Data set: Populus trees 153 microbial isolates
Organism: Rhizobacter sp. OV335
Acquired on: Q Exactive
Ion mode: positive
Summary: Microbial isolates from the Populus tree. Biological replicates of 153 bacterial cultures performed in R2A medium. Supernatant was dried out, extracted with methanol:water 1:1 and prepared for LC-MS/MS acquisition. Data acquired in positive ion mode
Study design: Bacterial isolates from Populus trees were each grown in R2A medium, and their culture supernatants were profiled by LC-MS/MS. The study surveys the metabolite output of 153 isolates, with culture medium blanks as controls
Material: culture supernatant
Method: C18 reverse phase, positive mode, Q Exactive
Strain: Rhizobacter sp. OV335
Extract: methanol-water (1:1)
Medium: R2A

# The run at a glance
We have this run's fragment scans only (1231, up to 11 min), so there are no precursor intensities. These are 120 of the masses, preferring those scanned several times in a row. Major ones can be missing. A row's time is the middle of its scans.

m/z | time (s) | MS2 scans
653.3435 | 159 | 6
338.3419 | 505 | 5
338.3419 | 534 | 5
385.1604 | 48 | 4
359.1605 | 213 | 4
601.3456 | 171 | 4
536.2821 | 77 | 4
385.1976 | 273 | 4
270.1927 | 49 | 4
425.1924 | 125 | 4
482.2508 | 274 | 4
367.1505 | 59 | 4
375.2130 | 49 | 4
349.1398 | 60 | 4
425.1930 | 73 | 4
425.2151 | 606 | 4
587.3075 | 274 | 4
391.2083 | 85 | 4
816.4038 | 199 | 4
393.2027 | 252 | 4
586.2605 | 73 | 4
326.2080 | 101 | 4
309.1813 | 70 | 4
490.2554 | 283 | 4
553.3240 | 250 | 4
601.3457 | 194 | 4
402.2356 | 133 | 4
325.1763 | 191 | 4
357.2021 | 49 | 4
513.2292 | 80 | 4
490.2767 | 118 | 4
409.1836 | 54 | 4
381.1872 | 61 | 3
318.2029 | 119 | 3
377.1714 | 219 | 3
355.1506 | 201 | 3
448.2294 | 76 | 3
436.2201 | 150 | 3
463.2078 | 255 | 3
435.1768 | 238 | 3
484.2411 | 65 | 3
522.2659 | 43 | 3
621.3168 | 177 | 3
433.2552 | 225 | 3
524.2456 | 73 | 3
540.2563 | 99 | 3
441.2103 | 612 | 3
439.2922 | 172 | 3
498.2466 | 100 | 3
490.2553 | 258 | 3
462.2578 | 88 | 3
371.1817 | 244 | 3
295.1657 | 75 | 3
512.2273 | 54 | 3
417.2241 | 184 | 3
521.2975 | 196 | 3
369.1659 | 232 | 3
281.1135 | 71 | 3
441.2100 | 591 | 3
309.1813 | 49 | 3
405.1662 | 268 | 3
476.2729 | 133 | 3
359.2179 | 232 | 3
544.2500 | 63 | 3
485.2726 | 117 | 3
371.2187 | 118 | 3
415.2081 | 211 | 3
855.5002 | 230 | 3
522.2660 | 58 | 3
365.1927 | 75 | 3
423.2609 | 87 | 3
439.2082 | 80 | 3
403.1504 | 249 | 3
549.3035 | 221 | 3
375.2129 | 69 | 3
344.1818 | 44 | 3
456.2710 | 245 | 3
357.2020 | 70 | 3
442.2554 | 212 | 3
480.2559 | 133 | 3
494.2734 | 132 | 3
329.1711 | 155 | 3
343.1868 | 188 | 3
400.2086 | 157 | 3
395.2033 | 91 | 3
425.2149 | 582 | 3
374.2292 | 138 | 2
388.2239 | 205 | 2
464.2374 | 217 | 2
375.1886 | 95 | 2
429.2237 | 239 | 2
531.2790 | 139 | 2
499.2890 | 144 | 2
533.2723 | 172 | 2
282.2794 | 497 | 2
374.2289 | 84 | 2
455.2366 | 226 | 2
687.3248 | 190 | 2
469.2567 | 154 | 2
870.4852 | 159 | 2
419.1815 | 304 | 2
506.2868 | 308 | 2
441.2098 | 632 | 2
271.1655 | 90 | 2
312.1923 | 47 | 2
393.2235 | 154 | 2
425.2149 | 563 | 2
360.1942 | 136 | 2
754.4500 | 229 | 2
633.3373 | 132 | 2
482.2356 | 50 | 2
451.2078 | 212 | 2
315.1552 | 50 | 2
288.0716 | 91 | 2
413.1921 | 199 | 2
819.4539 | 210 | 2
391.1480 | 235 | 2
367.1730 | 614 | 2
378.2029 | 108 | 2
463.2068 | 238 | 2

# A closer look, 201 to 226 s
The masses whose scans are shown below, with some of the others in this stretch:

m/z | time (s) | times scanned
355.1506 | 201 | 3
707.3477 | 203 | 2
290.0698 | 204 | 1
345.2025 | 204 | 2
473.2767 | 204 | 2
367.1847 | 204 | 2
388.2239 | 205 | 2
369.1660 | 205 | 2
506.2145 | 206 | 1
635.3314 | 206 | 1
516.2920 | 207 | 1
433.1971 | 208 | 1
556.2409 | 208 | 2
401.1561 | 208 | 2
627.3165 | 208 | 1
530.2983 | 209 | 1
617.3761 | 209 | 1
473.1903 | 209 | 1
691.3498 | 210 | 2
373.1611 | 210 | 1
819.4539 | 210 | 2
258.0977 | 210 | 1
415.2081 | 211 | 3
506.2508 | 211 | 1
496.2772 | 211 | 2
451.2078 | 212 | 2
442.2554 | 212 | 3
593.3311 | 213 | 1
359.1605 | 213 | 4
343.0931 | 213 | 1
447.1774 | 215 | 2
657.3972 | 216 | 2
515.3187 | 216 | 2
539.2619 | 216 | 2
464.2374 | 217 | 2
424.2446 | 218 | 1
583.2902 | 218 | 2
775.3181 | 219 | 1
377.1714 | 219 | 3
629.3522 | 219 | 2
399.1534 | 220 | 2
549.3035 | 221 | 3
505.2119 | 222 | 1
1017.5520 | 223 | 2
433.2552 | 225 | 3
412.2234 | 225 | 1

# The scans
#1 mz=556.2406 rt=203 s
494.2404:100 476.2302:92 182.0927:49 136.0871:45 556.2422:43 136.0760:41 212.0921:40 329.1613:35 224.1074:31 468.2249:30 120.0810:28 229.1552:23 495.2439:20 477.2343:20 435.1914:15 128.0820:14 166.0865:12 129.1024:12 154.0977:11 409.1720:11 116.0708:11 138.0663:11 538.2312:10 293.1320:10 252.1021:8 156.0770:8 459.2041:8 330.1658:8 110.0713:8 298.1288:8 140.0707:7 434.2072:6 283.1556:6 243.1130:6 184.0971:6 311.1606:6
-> Ion C27H34N5O8+, likely [M+H]+ of C27H33N5O8; structure open. This scan alone may not settle the call. Estimated probability 0.71.
Assigned peaks: 556.2422 C27H34N5O8+ (precursor); 538.2312 C27H32N5O7+ loss of H2O; 494.2404 C26H32N5O5+ loss of CH2O3; 468.2249 C24H30N5O5+ loss of C3H4O3; 459.2041 C26H27N4O4+; 435.1914 C25H27N2O5+ loss of C2H7N3O3; 434.2072 C25H28N3O4+ loss of C2H6N2O4; 409.1720 C18H25N4O7+ loss of C9H9NO; 329.1613 C17H21N4O3+; 311.1606 C15H23N2O5+; 298.1288 C14H20NO6+; 293.1320 C23H17+; 283.1556 C16H19N4O+; 252.1021 C16H14NO2+; 243.1130 C14H15N2O2+; 229.1552 C11H21N2O3+; 224.1074 C15H14NO+; 212.0921 C10H14NO4+; 182.0927 C8H12N3O2+; 166.0865 C9H12NO2+; 156.0770 C6H10N3O2+; 154.0977 C7H12N3O+; 140.0707 C7H10NO2+; 138.0663 C6H8N3O+; 128.0820 C5H10N3O+; 116.0708 C5H10NO2+; 110.0713 C5H8N3+

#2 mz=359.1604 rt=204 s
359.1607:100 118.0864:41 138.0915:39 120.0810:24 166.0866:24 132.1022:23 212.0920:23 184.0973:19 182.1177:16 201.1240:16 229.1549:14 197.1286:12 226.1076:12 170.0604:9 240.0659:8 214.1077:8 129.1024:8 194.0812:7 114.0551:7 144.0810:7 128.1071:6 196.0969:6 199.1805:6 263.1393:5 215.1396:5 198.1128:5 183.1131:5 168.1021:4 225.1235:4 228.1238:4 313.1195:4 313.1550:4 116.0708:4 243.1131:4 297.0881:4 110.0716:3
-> Tentative composition C19H23N2O5+. Estimated probability 0.67.
Assigned peaks: 359.1607 C19H23N2O5+ (precursor); 313.1550 C18H21N2O3+ loss of CH2O2; 313.1195 C17H17N2O4+ loss of C2H6O; 297.0881 C16H13N2O4+; 263.1393 C14H19N2O3+ loss of C5H4O2; 243.1131 C14H15N2O2+ loss of C5H8O3; 240.0659 C14H10NO3+ loss of C5H13NO2; 228.1238 C11H18NO4+ loss of C8H5NO; 226.1076 C11H16NO4+ loss of C8H7NO; 225.1235 C11H17N2O3+ loss of C8H6O2; 214.1077 C10H16NO4+ loss of C9H7NO; 212.0920 C10H14NO4+ loss of C9H9NO; 201.1240 C9H17N2O3+ loss of C10H6O2; 198.1128 C10H16NO3+ loss of C9H7NO2; 197.1286 C10H17N2O2+ loss of C9H6O3; 196.0969 C10H14NO3+ loss of C9H9NO2; 194.0812 C10H12NO3+ loss of C9H11NO2; 184.0973 C9H14NO3+ loss of C10H9NO2; 183.1131 C9H15N2O2+ loss of C10H8O3; 182.1177 C10H16NO2+ loss of C9H7NO3; 170.0604 C11H8NO+ loss of C8H15NO4; 168.1021 C9H14NO2+ loss of C10H9NO3; 166.0866 C9H12NO2+ loss of C10H11NO3; 144.0810 C10H10N+; 138.0915 C8H12NO+; 132.1022 C6H14NO2+; 128.1071 C7H14NO+; 118.0864 C5H12NO2+; 116.0708 C5H10NO2+; 114.0551 C5H8NO2+

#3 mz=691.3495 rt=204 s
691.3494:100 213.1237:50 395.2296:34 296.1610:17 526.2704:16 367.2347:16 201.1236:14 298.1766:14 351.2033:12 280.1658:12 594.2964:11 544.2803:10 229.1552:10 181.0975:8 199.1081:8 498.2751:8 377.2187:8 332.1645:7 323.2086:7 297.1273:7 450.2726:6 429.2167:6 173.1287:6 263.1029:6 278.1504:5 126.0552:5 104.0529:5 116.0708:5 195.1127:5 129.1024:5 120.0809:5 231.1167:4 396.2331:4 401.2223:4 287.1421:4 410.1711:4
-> Tentative composition C33H51N6O8S+. Estimated probability 0.70.
Assigned peaks: 691.3494 C33H51N6O8S+ (precursor); 594.2964 C28H44N5O7S+ loss of C5H7NO; 450.2726 C22H36N5O5+; 429.2167 C19H33N4O5S+; 395.2296 C19H31N4O5+; 367.2347 C18H31N4O4+; 351.2033 C17H27N4O4+; 323.2086 C16H27N4O3+; 298.1766 C14H24N3O4+; 296.1610 C14H22N3O4+; 287.1421 C13H23N2O3S+; 280.1658 C14H22N3O3+; 278.1504 C14H20N3O3+; 263.1029 C13H15N2O4+; 229.1552 C11H21N2O3+; 213.1237 C10H17N2O3+; 201.1236 C9H17N2O3+; 199.1081 C9H15N2O3+; 195.1127 C10H15N2O2+; 181.0975 C9H13N2O2+; 173.1287 C8H17N2O2+; 126.0552 C6H8NO2+; 116.0708 C5H10NO2+; 104.0529 C4H10NS+

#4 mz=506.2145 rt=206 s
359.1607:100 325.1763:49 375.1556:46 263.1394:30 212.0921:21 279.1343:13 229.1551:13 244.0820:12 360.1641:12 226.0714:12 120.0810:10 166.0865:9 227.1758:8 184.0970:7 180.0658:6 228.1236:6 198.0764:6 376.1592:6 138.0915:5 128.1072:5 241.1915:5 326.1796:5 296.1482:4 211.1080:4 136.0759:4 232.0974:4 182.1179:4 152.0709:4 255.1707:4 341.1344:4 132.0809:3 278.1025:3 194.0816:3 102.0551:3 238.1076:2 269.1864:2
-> Tentative composition C24H32N3O9+. Estimated probability 0.75.
Assigned peaks: 375.1556 C19H23N2O6+ loss of C5H9NO3; 359.1607 C19H23N2O5+ loss of C5H9NO4; 325.1763 C16H25N2O5+ loss of C8H7NO4; 279.1343 C14H19N2O4+; 263.1394 C14H19N2O3+; 244.0820 C10H14NO6+; 241.1915 C13H25N2O2+; 229.1551 C11H21N2O3+; 228.1236 C11H18NO4+; 227.1758 C12H23N2O2+; 226.0714 C10H12NO5+; 212.0921 C10H14NO4+; 211.1080 C10H15N2O3+; 198.0764 C9H12NO4+; 184.0970 C9H14NO3+; 180.0658 C9H10NO3+; 166.0865 C9H12NO2+; 138.0915 C8H12NO+; 128.1072 C7H14NO+

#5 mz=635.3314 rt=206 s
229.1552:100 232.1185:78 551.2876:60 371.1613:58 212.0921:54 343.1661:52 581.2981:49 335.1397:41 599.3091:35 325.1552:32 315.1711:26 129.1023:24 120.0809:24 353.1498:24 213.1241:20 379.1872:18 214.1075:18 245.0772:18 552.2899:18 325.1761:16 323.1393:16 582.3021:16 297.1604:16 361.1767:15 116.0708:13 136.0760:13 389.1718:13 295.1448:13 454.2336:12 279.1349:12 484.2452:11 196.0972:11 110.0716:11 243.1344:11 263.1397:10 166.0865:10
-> Precursor loses 2 H2O to 599.3091. Small ions: 116.0708 C5H10NO2+, 110.0716 C5H8N3+.

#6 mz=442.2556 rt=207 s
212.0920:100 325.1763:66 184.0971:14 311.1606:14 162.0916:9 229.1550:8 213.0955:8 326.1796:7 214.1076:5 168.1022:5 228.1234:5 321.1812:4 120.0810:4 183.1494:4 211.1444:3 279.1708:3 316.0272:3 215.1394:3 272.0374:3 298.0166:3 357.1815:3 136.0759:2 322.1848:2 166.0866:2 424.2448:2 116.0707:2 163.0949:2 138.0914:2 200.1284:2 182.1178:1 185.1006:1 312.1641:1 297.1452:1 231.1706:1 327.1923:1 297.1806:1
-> Ion C21H36N3O7+, likely [M+H]+ of C21H35N3O7; structure open. Estimated probability 0.91. Class: Carboxylic acids and derivatives.
Assigned peaks: 325.1763 C16H25N2O5+ loss of C5H11NO2; 321.1812 C17H25N2O4+ loss of C4H11NO3; 311.1606 C15H23N2O5+ loss of C6H13NO2; 229.1550 C11H21N2O3+; 228.1234 C11H18NO4+; 214.1076 C10H16NO4+; 212.0920 C10H14NO4+; 184.0971 C9H14NO3+; 168.1022 C9H14NO2+; 162.0916 C10H12NO+

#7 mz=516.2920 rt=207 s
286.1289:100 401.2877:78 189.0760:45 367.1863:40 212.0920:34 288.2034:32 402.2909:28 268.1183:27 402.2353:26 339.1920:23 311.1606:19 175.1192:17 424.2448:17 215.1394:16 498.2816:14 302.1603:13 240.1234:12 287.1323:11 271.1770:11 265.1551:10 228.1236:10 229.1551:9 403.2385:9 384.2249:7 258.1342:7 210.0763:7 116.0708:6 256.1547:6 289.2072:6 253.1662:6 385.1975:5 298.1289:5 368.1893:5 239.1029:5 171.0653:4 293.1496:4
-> Ion C24H42N3O9+, likely [M+H]+ of C24H41N3O9; structure open. Estimated probability 0.88.
Assigned peaks: 498.2816 C24H40N3O8+ loss of H2O; 424.2448 C21H34N3O6+ loss of C3H8O3; 402.2353 C19H34N2O7+•; 385.1975 C18H29N2O7+ loss of C6H13NO2; 367.1863 C18H27N2O6+ loss of C6H15NO3; 339.1920 C17H27N2O5+ loss of C7H15NO4; 311.1606 C15H23N2O5+; 302.1603 C14H24NO6+; 298.1289 C14H20NO6+; 293.1496 C15H21N2O4+; 286.1289 C13H20NO6+; 268.1183 C13H18NO5+; 265.1551 C14H21N2O3+; 258.1342 C12H20NO5+; 256.1547 C13H22NO4+; 240.1234 C12H18NO4+; 239.1029 C11H15N2O4+; 229.1551 C11H21N2O3+; 228.1236 C11H18NO4+; 215.1394 C10H19N2O3+; 212.0920 C10H14NO4+; 210.0763 C10H12NO4+; 189.0760 C8H13O5+; 171.0653 C8H11O4+; 116.0708 C5H10NO2+

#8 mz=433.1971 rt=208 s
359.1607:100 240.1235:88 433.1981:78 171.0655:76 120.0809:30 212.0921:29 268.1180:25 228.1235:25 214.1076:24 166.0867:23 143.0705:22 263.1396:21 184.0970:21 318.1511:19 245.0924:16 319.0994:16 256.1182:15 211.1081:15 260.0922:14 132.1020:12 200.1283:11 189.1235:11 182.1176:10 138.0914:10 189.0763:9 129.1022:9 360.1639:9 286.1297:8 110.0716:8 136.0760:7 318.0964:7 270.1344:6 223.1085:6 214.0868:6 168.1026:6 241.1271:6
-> Ion C22H29N2O7+, likely [M+H]+ of C22H28N2O7; structure open. Estimated probability 0.73.
Assigned peaks: 433.1981 C22H29N2O7+ (precursor); 359.1607 C19H23N2O5+ loss of C3H6O2; 318.0964 C16H16NO6+ loss of C6H13NO; 286.1297 C13H20NO6+ loss of C9H9NO; 270.1344 C13H20NO5+ loss of C9H9NO2; 268.1180 C13H18NO5+ loss of C9H11NO2; 263.1396 C14H19N2O3+ loss of C8H10O4; 260.0922 C14H14NO4+ loss of C8H15NO3; 256.1182 C12H18NO5+ loss of C10H11NO2; 245.0924 C13H13N2O3+ loss of C9H16O4; 240.1235 C12H18NO4+ loss of C10H11NO3; 228.1235 C11H18NO4+; 223.1085 C11H15N2O3+; 214.1076 C10H16NO4+; 214.0868 C13H12NO2+; 212.0921 C10H14NO4+; 211.1081 C10H15N2O3+; 200.1283 C10H18NO3+; 189.1235 C8H17N2O3+; 189.0763 C8H13O5+; 184.0970 C9H14NO3+; 182.1176 C10H16NO2+; 171.0655 C8H11O4+; 168.1026 C9H14NO2+; 166.0867 C9H12NO2+; 143.0705 C7H11O3+; 138.0914 C8H12NO+; 132.1020 C6H14NO2+

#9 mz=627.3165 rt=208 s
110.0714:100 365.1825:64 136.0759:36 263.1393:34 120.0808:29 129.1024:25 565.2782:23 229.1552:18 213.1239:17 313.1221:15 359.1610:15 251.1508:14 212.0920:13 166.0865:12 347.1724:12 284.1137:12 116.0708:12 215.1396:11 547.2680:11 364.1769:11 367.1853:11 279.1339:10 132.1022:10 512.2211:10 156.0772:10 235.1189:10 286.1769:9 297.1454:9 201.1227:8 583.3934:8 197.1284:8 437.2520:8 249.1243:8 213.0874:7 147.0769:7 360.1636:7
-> Small ions: 156.0772 C6H10N3O2+, 147.0769 C5H11N2O3+, 132.1022 C6H14NO2+, 116.0708 C5H10NO2+, 110.0714 C5H8N3+.

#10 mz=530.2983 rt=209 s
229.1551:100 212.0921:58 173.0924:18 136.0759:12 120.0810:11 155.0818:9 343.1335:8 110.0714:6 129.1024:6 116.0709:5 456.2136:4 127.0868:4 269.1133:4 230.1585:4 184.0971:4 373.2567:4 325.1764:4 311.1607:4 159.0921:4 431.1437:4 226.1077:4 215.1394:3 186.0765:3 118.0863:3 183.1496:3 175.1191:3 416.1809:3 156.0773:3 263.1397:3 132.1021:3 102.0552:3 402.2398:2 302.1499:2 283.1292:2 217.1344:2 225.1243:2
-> [M+H]+ of C27H39N5O6; a weak lead is CCC(C)C(NC(=O)C1CCCN1C(=O)C(Cc1ccccc1)NC(=O)C1CCCN1C(=O)CN)C(=O)O or something close to it. Estimated probability 0.51.
Assigned peaks: 456.2136 C24H30N3O6+ loss of C3H10N2; 269.1133 C12H17N2O5+; 229.1551 C11H21N2O3+; 212.0921 C10H14NO4+; 173.0924 C7H13N2O3+; 155.0818 C7H11N2O2+; 127.0868 C6H11N2O+; 116.0709 C5H10NO2+; 110.0714 C5H8N3+

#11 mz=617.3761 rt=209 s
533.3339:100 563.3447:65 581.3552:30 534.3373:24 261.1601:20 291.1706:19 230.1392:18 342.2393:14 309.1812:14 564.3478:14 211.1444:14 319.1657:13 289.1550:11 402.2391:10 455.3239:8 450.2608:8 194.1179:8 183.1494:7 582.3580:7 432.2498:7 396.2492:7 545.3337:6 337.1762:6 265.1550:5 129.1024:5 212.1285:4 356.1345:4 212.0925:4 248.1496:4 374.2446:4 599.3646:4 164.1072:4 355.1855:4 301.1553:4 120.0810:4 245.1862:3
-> Precursor loses 2 H2O to 581.3552, 3 H2O to 563.3447.

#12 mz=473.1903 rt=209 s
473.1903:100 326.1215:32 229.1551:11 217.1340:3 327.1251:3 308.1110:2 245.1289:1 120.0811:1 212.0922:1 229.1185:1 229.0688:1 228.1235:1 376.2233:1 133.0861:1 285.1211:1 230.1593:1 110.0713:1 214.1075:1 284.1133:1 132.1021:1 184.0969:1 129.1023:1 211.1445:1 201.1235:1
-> Ion C22H30N2NaO8+, likely [M+Na]+ of C22H30N2O8; structure open. Another ion of the same compound would help confirm this. Estimated probability 0.82.
Assigned peaks: 473.1903 C22H30N2NaO8+ (precursor); 326.1215 C13H21NNaO7+ loss of C9H9NO; 308.1110 C13H19NNaO6+ loss of C9H11NO2; 245.1289 C14H17N2O2+; 229.1551 C11H21N2O3+; 217.1340 C13H17N2O+

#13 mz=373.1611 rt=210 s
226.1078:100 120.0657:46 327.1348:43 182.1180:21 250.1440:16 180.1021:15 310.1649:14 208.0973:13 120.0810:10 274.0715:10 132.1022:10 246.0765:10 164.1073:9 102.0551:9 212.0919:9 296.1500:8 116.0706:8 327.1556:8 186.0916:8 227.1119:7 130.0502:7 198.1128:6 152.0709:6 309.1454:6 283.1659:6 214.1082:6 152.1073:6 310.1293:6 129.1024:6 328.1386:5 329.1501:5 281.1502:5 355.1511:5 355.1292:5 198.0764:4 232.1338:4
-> Ion C16H25N2O8+, likely [M+H]+ of C16H24N2O8; structure open. Estimated probability 0.88. Class: Carboxylic acids and derivatives.
Assigned peaks: 355.1511 C16H23N2O7+ loss of H2O; 327.1556 C15H23N2O6+ loss of CH2O2; 310.1293 C15H20NO6+ loss of CH5NO2; 309.1454 C15H21N2O5+ loss of CH2O2 + H2O; 296.1500 C15H22NO5+ loss of CH3NO3; 283.1659 C14H23N2O4+ loss of C2H2O4; 281.1502 C14H21N2O4+ loss of C2H4O4; 274.0715 C14H12NO5+; 250.1440 C14H20NO3+ loss of C2H5NO5; 246.0765 C13H12NO4+; 226.1078 C11H16NO4+ loss of C5H9NO4; 214.1082 C10H16NO4+ loss of C6H9NO4; 212.0919 C10H14NO4+ loss of C6H11NO4; 208.0973 C11H14NO3+ loss of C5H11NO5; 198.1128 C10H16NO3+ loss of C6H9NO5; 186.0916 C12H12NO+; 182.1180 C10H16NO2+ loss of C6H9NO6; 180.1021 C10H14NO2+ loss of C6H11NO6; 164.1073 C10H14NO+; 152.1073 C9H14NO+; 152.0709 C8H10NO2+; 132.1022 C6H14NO2+; 130.0502 C5H8NO3+; 116.0706 C5H10NO2+; 102.0551 C4H8NO2+

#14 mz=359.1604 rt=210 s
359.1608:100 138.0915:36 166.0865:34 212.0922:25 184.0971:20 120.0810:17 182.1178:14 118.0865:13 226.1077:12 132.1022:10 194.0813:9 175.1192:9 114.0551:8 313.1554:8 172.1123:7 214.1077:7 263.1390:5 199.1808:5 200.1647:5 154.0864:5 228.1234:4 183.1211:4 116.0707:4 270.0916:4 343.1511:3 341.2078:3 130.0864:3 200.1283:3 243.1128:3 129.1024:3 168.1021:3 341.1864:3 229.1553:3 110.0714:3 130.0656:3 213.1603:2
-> Tentative composition C19H23N2O5+. Estimated probability 0.75.
Assigned peaks: 359.1608 C19H23N2O5+ (precursor); 313.1554 C18H21N2O3+ loss of CH2O2; 270.0916 C19H12NO+; 263.1390 C14H19N2O3+ loss of C5H4O2; 243.1128 C14H15N2O2+ loss of C5H8O3; 228.1234 C11H18NO4+ loss of C8H5NO; 226.1077 C11H16NO4+ loss of C8H7NO; 214.1077 C10H16NO4+ loss of C9H7NO; 212.0922 C10H14NO4+ loss of C9H9NO; 200.1283 C10H18NO3+ loss of C9H5NO2; 194.0813 C10H12NO3+ loss of C9H11NO2; 184.0971 C9H14NO3+ loss of C10H9NO2; 182.1178 C10H16NO2+ loss of C9H7NO3; 172.1123 C12H14N+ loss of C7H9NO5; 168.1021 C9H14NO2+ loss of C10H9NO3; 166.0865 C9H12NO2+ loss of C10H11NO3; 154.0864 C8H12NO2+; 138.0915 C8H12NO+; 132.1022 C6H14NO2+; 130.0864 C6H12NO2+; 130.0656 C9H8N+; 118.0865 C5H12NO2+; 116.0707 C5H10NO2+; 114.0551 C5H8NO2+

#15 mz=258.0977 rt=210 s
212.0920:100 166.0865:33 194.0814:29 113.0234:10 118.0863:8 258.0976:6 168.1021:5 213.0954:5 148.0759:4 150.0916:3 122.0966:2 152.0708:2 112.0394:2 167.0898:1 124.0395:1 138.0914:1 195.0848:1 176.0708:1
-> Ion C11H16NO6+, likely [M+H]+ of C11H15NO6; structure open. Estimated probability 0.94. Class: Carboxylic acids and derivatives.
Assigned peaks: 258.0976 C11H16NO6+ (precursor); 212.0920 C10H14NO4+ loss of CH2O2; 194.0814 C10H12NO3+ loss of CH2O2 + H2O; 168.1021 C9H14NO2+ loss of C2H2O4; 166.0865 C9H12NO2+ loss of C2H4O4; 118.0863 C5H12NO2+ loss of C6H4O4; 113.0234 C5H5O3+ loss of C6H11NO3

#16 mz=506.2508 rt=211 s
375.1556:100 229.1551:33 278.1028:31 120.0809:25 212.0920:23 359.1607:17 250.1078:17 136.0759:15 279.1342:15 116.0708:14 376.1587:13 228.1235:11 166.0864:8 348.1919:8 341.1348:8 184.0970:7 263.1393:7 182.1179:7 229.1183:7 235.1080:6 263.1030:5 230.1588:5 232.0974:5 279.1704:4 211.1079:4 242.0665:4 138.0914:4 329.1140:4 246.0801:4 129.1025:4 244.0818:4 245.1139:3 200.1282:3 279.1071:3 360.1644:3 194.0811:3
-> Tentative composition C25H36N3O8+. This scan alone may not settle the call. Estimated probability 0.70.
Assigned peaks: 375.1556 C19H23N2O6+ loss of C6H13NO2; 359.1607 C19H23N2O5+ loss of C6H13NO3; 348.1919 C18H26N3O4+ loss of C7H10O4; 341.1348 C15H21N2O7+ loss of C10H15NO; 279.1704 C15H23N2O3+; 279.1342 C14H19N2O4+; 278.1028 C14H16NO5+; 263.1393 C14H19N2O3+; 263.1030 C13H15N2O4+; 250.1078 C13H16NO4+; 235.1080 C12H15N2O3+; 232.0974 C13H14NO3+; 229.1551 C11H21N2O3+; 229.1183 C10H17N2O4+; 228.1235 C11H18NO4+; 212.0920 C10H14NO4+; 211.1079 C10H15N2O3+; 184.0970 C9H14NO3+; 182.1179 C10H16NO2+; 166.0864 C9H12NO2+; 116.0708 C5H10NO2+

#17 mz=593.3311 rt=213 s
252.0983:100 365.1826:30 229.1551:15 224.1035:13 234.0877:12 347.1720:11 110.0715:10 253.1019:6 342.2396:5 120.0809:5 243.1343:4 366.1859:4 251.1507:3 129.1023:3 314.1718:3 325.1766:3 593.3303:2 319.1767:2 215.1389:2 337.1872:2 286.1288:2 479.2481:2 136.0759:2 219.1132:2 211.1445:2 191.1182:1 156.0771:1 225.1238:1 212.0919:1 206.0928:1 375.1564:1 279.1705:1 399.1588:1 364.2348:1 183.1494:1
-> Tentative composition C28H45N6O8+. This scan alone may not settle the call. Estimated probability 0.66.
Possible structures for C28H44N6O8 [M+H]+ (probability): CC(C)CC(NC(=O)CNC(=O)C(CO)NC(=O)C(CC(C)C)NC(=O)CNC(=O)C(N)Cc1ccccc1)C(=O)O 18%; not listed 82%
Assigned peaks: 593.3303 C28H45N6O8+ (precursor); 365.1826 C17H25N4O5+; 347.1720 C17H23N4O4+; 342.2396 C17H32N3O4+; 252.0983 C11H14N3O4+; 243.1343 C11H19N2O4+; 234.0877 C11H12N3O3+; 229.1551 C11H21N2O3+; 224.1035 C10H14N3O3+; 110.0715 C5H8N3+

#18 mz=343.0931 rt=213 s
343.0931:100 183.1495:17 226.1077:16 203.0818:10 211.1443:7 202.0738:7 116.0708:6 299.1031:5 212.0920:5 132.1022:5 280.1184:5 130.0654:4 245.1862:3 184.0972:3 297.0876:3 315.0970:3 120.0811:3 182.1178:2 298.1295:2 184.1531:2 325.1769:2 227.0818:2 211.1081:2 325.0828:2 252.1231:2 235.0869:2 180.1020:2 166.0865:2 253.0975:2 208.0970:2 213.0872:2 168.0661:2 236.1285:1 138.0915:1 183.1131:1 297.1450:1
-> Reads as metal adduct ion. Estimated probability 0.52.

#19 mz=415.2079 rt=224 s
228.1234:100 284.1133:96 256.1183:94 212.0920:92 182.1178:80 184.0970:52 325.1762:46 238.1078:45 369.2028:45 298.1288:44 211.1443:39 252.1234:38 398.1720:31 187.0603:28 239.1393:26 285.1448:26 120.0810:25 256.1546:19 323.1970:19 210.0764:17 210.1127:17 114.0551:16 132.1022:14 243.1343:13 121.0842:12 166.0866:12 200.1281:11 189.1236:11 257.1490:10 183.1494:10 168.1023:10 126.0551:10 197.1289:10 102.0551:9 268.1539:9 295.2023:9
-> Ion C19H31N2O8+, likely [M+H]+ of C19H30N2O8; structure open. Estimated probability 0.89. Class: Carboxylic acids and derivatives.
Assigned peaks: 369.2028 C18H29N2O6+ loss of CH2O2; 325.1762 C16H25N2O5+ loss of C3H6O3; 323.1970 C17H27N2O4+ loss of C2H4O4; 298.1288 C14H20NO6+ loss of C5H11NO2; 295.2023 C16H27N2O3+ loss of C3H4O5; 285.1448 C13H21N2O5+ loss of C6H10O3; 284.1133 C13H18NO6+ loss of C6H13NO2; 268.1539 C14H22NO4+ loss of C5H9NO4; 257.1490 C12H21N2O4+ loss of C7H10O4; 256.1546 C13H22NO4+ loss of C6H9NO4; 256.1183 C12H18NO5+ loss of C7H13NO3; 252.1234 C13H18NO4+ loss of C6H13NO4; 243.1343 C11H19N2O4+ loss of C8H12O4; 239.1393 C12H19N2O3+ loss of C7H12O5; 238.1078 C12H16NO4+ loss of C7H15NO4; 228.1234 C11H18NO4+ loss of C8H13NO4; 212.0920 C10H14NO4+; 211.1443 C11H19N2O2+; 210.1127 C11H16NO3+; 210.0764 C10H12NO4+; 200.1281 C10H18NO3+; 197.1289 C10H17N2O2+; 189.1236 C8H17N2O3+; 187.0603 C8H11O5+; 184.0970 C9H14NO3+; 183.1494 C10H19N2O+; 182.1178 C10H16NO2+; 168.1023 C9H14NO2+; 166.0866 C9H12NO2+; 132.1022 C6H14NO2+; 126.0551 C6H8NO2+; 114.0551 C5H8NO2+; 102.0551 C4H8NO2+

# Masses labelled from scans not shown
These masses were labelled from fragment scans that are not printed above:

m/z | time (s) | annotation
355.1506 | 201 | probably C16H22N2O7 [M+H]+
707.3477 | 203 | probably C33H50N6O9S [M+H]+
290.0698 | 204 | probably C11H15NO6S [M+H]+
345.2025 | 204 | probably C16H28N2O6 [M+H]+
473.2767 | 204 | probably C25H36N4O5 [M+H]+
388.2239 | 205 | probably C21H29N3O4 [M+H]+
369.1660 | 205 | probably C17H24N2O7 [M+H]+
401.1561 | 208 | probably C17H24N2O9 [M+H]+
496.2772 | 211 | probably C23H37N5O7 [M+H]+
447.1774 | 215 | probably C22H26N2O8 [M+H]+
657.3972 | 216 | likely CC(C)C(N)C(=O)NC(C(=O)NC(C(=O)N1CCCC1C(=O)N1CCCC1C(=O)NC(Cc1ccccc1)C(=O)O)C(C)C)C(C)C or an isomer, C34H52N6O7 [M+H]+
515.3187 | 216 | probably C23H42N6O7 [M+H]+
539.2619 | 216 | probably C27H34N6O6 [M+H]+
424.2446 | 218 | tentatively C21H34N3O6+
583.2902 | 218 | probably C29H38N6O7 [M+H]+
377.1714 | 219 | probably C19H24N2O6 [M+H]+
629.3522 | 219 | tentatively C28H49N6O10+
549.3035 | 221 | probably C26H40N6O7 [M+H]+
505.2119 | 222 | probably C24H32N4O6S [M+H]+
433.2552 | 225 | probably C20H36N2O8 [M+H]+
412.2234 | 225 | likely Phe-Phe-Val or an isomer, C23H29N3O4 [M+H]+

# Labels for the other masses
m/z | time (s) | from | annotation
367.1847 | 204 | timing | probably [M+Na]+ of the molecule that gives 345.2025 (C16H28N2O6)
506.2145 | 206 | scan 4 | tentatively C24H32N3O9+
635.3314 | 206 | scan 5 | unknown
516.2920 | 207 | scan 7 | probably C24H41N3O9 [M+H]+
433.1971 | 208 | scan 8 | probably C22H28N2O7 [M+H]+
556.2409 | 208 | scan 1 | probably C27H33N5O8 [M+H]+
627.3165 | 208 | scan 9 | unknown
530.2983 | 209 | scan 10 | tentatively CCC(C)C(NC(=O)C1CCCN1C(=O)C(Cc1ccccc1)NC(=O)C1CCCN1C(=O)CN)C(=O)O or an isomer, C27H39N5O6 [M+H]+
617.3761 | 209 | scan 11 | unknown
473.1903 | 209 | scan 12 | probably C22H30N2O8 [M+Na]+
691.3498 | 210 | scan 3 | tentatively C33H51N6O8S+
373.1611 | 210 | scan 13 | probably C16H24N2O8 [M+H]+
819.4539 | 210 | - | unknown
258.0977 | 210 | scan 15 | probably C11H15NO6 [M+H]+
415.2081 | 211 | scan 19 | probably C19H30N2O8 [M+H]+
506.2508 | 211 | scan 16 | tentatively C25H36N3O8+
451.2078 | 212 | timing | probably [M+H]+ of the molecule that gives 473.1903 (C22H30N2O8)
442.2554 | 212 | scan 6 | probably C21H35N3O7 [M+H]+
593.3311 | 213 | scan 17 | tentatively C28H45N6O8+
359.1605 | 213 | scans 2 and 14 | tentatively C19H23N2O5+
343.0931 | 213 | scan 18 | probably a metal adduct ion
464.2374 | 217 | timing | probably [M+Na]+ of the molecule that gives 442.2554 (C21H35N3O7)
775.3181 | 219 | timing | probably [2M+Na]+ of the molecule that gives 377.1714 (C19H24N2O6)
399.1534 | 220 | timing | probably [M+Na]+ of the molecule that gives 377.1714 (C19H24N2O6)
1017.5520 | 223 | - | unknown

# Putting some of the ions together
- At 204 s, 2 masses probably come from one molecule, C16H28N2O6: 345.2025 [M+H]+ and 367.1847 [M+Na]+.
- At 209 s, 2 masses probably come from one molecule, C22H30N2O8: 473.1903 [M+Na]+ and 451.2078 [M+H]+.
- At 212 s, 2 masses probably come from one molecule, C21H35N3O7: 442.2554 [M+H]+ and 464.2374 [M+Na]+.
- At 219 s, 3 masses probably come from one molecule, C19H24N2O6: 377.1714 [M+H]+, 399.1534 [M+Na]+ and 775.3181 [2M+Na]+.